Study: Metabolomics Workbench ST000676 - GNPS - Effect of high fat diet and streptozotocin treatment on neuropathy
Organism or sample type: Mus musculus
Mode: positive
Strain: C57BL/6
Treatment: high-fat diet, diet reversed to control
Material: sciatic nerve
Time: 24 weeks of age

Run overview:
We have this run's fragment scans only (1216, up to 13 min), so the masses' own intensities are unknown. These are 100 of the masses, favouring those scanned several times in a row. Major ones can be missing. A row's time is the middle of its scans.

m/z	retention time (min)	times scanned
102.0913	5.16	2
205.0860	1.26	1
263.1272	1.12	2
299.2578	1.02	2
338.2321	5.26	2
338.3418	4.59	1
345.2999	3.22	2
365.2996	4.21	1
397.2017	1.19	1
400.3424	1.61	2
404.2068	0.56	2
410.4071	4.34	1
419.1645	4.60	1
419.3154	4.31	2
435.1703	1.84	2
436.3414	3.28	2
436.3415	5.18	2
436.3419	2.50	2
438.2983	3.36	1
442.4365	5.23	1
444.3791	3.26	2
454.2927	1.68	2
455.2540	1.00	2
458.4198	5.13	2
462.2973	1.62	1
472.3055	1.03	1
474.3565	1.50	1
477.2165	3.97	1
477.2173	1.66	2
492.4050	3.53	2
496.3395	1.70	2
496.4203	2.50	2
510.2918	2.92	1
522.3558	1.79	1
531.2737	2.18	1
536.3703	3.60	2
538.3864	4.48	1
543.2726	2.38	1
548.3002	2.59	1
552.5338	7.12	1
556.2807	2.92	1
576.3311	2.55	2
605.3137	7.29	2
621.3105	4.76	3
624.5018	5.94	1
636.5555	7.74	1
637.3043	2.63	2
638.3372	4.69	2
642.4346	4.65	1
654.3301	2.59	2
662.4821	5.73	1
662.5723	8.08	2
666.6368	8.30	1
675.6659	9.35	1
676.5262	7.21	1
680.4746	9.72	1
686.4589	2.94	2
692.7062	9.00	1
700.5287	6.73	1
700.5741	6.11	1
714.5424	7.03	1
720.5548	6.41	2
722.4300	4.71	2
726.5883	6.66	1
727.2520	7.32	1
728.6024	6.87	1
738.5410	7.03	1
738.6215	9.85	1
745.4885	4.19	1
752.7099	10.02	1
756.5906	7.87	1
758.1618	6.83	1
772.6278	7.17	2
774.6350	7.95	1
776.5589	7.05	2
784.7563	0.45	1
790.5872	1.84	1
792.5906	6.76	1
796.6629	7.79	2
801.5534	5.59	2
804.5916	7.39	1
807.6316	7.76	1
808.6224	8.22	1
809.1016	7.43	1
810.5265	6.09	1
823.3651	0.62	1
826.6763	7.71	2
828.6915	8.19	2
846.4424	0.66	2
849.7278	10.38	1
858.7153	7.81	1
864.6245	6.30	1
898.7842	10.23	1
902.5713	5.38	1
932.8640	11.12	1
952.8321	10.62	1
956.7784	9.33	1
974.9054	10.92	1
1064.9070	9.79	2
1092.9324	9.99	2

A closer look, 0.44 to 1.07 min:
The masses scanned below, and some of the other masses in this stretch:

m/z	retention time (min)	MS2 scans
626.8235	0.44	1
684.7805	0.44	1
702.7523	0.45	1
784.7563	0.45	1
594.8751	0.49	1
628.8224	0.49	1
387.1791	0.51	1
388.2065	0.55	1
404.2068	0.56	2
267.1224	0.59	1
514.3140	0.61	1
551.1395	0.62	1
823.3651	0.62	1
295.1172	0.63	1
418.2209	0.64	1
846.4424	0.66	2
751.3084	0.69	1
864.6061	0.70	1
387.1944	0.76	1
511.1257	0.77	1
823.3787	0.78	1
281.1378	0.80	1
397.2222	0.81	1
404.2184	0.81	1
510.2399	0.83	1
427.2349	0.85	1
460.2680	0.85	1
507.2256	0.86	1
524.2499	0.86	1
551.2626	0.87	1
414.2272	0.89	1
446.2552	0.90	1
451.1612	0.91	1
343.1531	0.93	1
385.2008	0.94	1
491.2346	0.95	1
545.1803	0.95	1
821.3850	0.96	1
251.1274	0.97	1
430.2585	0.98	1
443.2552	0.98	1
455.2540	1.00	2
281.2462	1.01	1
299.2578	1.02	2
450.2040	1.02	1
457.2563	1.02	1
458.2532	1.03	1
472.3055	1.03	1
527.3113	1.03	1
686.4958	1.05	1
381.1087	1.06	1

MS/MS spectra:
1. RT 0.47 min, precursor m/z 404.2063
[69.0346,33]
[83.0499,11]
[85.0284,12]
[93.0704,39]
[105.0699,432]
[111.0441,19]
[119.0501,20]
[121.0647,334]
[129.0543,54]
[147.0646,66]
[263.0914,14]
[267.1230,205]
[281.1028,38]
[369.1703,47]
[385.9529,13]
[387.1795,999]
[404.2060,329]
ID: C22H30NO6+; most likely C22H26O6 as [M+NH4]+. No structure assigned. (p = 0.99).
Ranked candidates for C22H26O6 [M+NH4]+:
  0.47 Cc1ccc(C2OC3COC(c4ccc(C)cc4)OC3C(C(O)CO)O2)cc1
  0.06 Cc1cccc(C2OC3COC(c4cccc(C)c4)OC3C(C(O)CO)O2)c1
  0.05 Cc1ccccc1C1OC2COC(c3ccccc3C)OC2C(C(O)CO)O1
  0.04 Cc1ccc(C2OCC(C3OC(c4ccc(C)cc4)OC3C(O)CO)O2)cc1
  0.38 other
Fragment ions:
  404.2060 = precursor
  387.1795 = C22H27O6+ loss of NH3
  369.1703 = C22H25O5+ loss of H2O + NH3
  267.1230 = C14H19O5+
  147.0646 = C6H11O4+
  129.0543 = C6H9O3+
  121.0647 = C8H9O+
  105.0699 = C8H9+

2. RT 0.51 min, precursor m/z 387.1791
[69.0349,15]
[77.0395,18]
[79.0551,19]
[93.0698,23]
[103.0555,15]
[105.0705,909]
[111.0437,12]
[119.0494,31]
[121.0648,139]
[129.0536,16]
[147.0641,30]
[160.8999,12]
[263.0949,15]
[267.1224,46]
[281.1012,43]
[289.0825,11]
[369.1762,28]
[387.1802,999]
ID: Comes out with scan 1, and the two masses fit one molecule, C22H26O6, as [M+NH4]+ there and [M+H]+ here. So this ion is probably C22H27O6+.
Ranked candidates for C22H26O6 [M+H]+:
  0.51 Cc1ccc(C2OC3COC(c4ccc(C)cc4)OC3C(C(O)CO)O2)cc1
  0.05 Cc1ccc(C2OCC(C3OC(c4ccc(C)cc4)OC3C(O)CO)O2)cc1
  0.04 Cc1ccc(C2OCC(C(O)C(O)C3COC(c4ccc(C)cc4)O3)O2)cc1
  0.40 other
Fragment ions:
  387.1802 = precursor
  281.1012 = C14H17O6+
  267.1224 = C14H19O5+
  121.0648 = C8H9O+
  105.0705 = C8H9+

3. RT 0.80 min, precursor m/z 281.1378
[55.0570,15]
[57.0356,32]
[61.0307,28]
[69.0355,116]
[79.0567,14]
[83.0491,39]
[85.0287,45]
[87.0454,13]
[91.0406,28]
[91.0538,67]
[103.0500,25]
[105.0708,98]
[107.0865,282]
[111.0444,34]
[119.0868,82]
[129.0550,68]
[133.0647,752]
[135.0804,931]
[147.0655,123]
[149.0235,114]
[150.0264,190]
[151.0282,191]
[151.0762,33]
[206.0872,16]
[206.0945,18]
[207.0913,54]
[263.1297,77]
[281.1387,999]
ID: The ion is C15H21O5+. (p = 0.99).
Fragment ions:
  281.1387 = precursor
  149.0235 = C8H5O3+
  147.0655 = C6H11O4+
  135.0804 = C9H11O+
  133.0647 = C9H9O+
  129.0550 = C6H9O3+
  105.0708 = C8H9+
  91.0538 = C7H7+
  85.0287 = C4H5O2+
  83.0491 = C5H7O+

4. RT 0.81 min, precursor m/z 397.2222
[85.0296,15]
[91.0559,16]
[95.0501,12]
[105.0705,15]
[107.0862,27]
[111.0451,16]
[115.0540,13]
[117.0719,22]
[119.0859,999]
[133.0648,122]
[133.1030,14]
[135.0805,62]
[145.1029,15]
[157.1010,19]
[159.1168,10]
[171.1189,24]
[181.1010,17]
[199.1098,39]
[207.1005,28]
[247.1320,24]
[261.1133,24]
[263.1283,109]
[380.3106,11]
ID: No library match. Ranked ion formulas (unconfirmed): C22H29N4O3+, score 0.11. Low-mass fragments fit 135.0805 C9H11O+, 119.0859 C9H11+.

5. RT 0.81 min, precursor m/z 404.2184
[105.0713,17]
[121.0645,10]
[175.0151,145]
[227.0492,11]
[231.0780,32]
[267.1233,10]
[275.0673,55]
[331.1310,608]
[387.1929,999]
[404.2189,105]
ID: Reads as metal adduct ion. (p = 0.57)

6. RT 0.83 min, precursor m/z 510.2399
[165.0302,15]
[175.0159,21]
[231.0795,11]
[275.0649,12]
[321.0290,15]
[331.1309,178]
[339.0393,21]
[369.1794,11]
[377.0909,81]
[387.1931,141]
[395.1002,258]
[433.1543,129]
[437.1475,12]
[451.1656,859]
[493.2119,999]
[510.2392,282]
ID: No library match. Ranked ion formulas (unconfirmed): C31H32N3O4+, score 0.24. Neutral losses: NH3 to 493.2119, C3H9N to 451.1656.

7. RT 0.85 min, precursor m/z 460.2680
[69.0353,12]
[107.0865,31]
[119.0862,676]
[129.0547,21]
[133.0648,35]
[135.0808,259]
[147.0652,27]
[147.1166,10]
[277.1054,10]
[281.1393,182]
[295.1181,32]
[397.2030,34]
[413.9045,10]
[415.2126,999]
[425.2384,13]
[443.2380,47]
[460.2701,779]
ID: Ion formula probably C26H38NO6+. (p = 0.59).
Fragment ions:
  460.2701 = precursor
  415.2126 = C24H31O6+ loss of C2H7N
  281.1393 = C15H21O5+
  135.0808 = C9H11O+
  119.0862 = C9H11+

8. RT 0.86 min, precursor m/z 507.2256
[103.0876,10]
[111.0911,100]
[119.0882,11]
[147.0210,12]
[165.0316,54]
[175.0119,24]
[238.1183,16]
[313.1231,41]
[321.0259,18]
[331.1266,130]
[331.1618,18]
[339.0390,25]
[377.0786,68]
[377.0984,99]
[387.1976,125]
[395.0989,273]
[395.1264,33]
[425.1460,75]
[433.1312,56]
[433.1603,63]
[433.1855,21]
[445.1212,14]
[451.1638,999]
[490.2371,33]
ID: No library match. Formula: undetermined. Neutral losses: C4H8 to 451.1638. Low-mass fragments fit 111.0911 C6H11N2+.

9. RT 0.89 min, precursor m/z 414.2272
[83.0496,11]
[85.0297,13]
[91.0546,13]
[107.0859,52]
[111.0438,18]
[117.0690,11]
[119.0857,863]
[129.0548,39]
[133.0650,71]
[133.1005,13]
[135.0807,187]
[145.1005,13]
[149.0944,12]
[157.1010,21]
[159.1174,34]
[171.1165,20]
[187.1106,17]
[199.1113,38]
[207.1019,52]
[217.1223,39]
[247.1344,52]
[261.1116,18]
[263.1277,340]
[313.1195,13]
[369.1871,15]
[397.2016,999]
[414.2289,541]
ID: C24H32NO5+; most likely C24H28O5 as [M+NH4]+. No structure assigned. (p = 0.88).
Fragment ions:
  414.2289 = precursor
  397.2016 = C24H29O5+ loss of NH3
  263.1277 = C15H19O4+
  207.1019 = C12H15O3+
  135.0807 = C9H11O+
  133.0650 = C9H9O+
  119.0857 = C9H11+
  107.0859 = C8H11+

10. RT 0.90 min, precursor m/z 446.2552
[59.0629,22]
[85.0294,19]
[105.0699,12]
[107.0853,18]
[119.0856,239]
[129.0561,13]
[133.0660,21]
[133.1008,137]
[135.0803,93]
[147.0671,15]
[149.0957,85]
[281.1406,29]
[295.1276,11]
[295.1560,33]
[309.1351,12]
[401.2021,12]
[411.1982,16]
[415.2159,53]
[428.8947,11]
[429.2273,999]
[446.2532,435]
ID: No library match. Formula: undetermined. Neutral losses: NH3 to 429.2273. Low-mass fragments fit 133.1008 C10H13+, 119.0856 C9H11+.

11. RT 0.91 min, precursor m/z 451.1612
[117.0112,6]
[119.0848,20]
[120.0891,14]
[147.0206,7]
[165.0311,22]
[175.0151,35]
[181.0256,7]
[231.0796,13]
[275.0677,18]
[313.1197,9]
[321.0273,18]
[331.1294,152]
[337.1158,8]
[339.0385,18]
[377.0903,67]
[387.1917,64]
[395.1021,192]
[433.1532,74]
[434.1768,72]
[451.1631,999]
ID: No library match. Ranked ion formulas (unconfirmed): C21H28N2O7P+, score 0.29. Low-mass fragments fit 119.0848 C9H11+.

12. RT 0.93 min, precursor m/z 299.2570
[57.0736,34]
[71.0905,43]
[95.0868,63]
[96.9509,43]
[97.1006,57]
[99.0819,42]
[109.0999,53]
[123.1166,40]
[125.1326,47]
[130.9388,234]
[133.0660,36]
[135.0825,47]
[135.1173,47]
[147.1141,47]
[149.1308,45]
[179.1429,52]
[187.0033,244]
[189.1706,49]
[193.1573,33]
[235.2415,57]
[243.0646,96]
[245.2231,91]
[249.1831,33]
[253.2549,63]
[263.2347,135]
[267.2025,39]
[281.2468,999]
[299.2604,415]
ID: C18H35O3+; most likely C18H34O3 as [M+H]+. No structure assigned. This scan alone may not settle the call. (p = 0.73).
Ranked candidates for C18H34O3 [M+H]+:
  0.10 10-Oxooctadecanoic acid, CCCCCCCCC(=O)CCCCCCCCC(=O)O
  0.06 12-Oxooctadecanoic acid, CCCCCCC(=O)CCCCCCCCCCC(=O)O
  0.03 4-Oxooctadecanoic acid, CCCCCCCCCCCCCCC(=O)CCC(=O)O
  0.81 other
Fragment ions:
  299.2604 = precursor
  281.2468 = C18H33O2+ loss of H2O
  235.2415 = C17H31+ loss of CH2O2 + H2O
  135.1173 = C10H15+
  125.1326 = C9H17+
  123.1166 = C9H15+
  97.1006 = C7H13+

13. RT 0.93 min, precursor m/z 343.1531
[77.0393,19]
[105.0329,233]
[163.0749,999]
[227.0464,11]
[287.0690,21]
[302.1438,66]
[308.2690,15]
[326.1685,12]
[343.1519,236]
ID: Tentatively Di(propylene glycol) dibenzoate, CC(COCC(C)OC(=O)c1ccccc1)OC(=O)c1ccccc1 (C20H22O5, [M+H]+). (p = 0.69).
Ranked candidates for C20H22O5 [M+H]+:
  0.69 Di(propylene glycol) dibenzoate, CC(COCC(C)OC(=O)c1ccccc1)OC(=O)c1ccccc1
  0.09 2-(2-benzoyloxypropoxy)propyl benzoate, CC(COC(=O)c1ccccc1)OCC(C)OC(=O)c1ccccc1
  0.08 3-(3-benzoyloxypropoxy)propyl benzoate, O=C(OCCCOCCCOC(=O)c1ccccc1)c1ccccc1
  0.08 2-(1-benzoyloxypropan-2-yloxy)propyl benzoate, CC(COC(=O)c1ccccc1)OC(C)COC(=O)c1ccccc1
  0.06 other
Fragment ions:
  343.1519 = precursor
  163.0749 = C10H11O2+
  105.0329 = C7H5O+

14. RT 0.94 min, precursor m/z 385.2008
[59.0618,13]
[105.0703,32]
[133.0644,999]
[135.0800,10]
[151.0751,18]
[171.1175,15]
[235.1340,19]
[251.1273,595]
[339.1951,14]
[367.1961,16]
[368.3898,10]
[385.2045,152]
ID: The ion is C23H29O5+. (p = 0.99).
Fragment ions:
  385.2045 = precursor
  251.1273 = C14H19O4+
  133.0644 = C9H9O+

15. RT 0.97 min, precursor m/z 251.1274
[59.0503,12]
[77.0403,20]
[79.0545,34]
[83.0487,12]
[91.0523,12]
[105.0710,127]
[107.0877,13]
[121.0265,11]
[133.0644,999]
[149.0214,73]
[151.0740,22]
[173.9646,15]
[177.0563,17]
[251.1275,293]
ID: Ion formula probably C14H19O4+. The call may need more than this one scan. (p = 0.63).
Fragment ions:
  251.1275 = precursor
  133.0644 = C9H9O+

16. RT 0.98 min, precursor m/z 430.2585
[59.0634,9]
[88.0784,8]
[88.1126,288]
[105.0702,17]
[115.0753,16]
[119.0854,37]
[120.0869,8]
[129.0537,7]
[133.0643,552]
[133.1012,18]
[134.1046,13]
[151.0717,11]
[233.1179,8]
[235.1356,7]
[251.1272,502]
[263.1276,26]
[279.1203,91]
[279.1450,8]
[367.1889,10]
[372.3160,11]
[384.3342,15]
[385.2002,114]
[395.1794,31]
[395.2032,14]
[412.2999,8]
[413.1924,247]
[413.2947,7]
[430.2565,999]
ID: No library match. Ranked ion formulas (unconfirmed): C25H36NO5+, score 0.71. If C25H36NO5+: peaks explained: 385.2002 C23H29O5+, 263.1276 C15H19O4+, 251.1272 C14H19O4+, 133.0643 C9H9O+, 119.0854 C9H11+, 88.1126 C5H14N+. Neutral losses: C2H7N to 385.2002.

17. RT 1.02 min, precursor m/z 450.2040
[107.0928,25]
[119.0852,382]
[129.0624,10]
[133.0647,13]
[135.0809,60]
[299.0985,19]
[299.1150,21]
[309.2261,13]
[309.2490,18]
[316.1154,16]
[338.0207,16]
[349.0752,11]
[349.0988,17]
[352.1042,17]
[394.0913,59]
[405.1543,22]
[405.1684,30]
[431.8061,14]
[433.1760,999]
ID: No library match. Formula: undetermined. Neutral losses: NH3 to 433.1760. Low-mass fragments fit 135.0809 C9H11O+, 119.0852 C9H11+.

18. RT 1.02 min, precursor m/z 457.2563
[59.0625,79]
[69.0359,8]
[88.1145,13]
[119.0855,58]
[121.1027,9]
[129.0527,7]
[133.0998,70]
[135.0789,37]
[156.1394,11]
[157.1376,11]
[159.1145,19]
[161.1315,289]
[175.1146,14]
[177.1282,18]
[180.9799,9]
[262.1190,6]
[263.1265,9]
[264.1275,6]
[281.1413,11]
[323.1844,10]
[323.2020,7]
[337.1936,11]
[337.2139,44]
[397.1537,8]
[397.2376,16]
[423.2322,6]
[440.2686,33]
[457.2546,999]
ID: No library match. Formula: undetermined. Low-mass fragments fit 161.1315 C12H17+, 119.0855 C9H11+.

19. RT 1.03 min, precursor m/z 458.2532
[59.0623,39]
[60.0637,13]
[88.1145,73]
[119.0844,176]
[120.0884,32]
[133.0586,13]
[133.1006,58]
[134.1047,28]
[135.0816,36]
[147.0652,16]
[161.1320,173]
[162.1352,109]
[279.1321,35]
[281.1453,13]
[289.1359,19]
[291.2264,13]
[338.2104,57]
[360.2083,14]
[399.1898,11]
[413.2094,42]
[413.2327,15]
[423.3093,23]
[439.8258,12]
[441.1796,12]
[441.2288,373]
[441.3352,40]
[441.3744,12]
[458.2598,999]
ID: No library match. Formula: undetermined. Low-mass fragments fit 161.1320 C12H17+, 133.1006 C10H13+.

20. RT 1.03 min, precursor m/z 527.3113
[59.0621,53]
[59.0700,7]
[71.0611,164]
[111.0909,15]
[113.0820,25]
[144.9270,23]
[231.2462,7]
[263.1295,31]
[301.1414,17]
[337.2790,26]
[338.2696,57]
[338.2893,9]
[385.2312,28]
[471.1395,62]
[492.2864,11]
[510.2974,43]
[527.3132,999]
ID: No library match. Formula: undetermined. Low-mass fragments fit 113.0820 C4H9N4+, 111.0909 C6H11N2+, 71.0611 C3H7N2+.

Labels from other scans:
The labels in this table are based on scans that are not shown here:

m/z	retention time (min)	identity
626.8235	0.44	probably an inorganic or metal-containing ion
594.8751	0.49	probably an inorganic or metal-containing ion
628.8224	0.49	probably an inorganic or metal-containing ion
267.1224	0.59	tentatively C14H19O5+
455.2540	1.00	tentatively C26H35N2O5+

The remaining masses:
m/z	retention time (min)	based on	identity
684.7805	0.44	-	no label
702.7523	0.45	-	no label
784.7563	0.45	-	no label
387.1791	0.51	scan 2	probably C22H26O6 [M+H]+
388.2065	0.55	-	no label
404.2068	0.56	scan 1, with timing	probably [M+NH4]+ of the molecule that gives 387.1791 (C22H26O6)
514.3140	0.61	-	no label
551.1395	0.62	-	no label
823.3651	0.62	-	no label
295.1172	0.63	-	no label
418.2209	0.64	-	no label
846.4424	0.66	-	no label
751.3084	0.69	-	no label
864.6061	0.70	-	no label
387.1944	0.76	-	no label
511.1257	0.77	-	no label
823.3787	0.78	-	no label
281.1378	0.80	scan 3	C15H21O5+
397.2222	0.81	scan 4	no label
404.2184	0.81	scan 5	probably a metal adduct ion
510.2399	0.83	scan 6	no label
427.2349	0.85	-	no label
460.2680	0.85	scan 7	tentatively C26H38NO6+
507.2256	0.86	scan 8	no label
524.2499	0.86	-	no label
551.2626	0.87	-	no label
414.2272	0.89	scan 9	probably C24H28O5 [M+NH4]+
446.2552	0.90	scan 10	no label
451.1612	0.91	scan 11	no label
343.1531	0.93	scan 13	tentatively Di(propylene glycol) dibenzoate, C20H22O5 [M+H]+, usually a lab contaminant
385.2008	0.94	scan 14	C23H29O5+
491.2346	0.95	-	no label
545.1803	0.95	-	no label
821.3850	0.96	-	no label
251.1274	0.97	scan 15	tentatively C14H19O4+
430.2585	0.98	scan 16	no label
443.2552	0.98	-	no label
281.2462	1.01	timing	probably [M+H-H2O]+ of the molecule that gives 299.2578 (C18H34O3)
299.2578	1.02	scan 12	probably C18H34O3 [M+H]+
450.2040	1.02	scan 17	no label
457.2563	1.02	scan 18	no label
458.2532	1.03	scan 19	no label
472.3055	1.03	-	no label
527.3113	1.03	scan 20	no label
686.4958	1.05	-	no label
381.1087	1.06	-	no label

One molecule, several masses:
- At 0.51 min, 2 masses probably come from one molecule, C22H26O6: 387.1791 [M+H]+ and 404.2068 [M+NH4]+.
- At 1.02 min, 2 masses probably come from one molecule, C18H34O3: 299.2578 [M+H]+ and 281.2462 [M+H-H2O]+.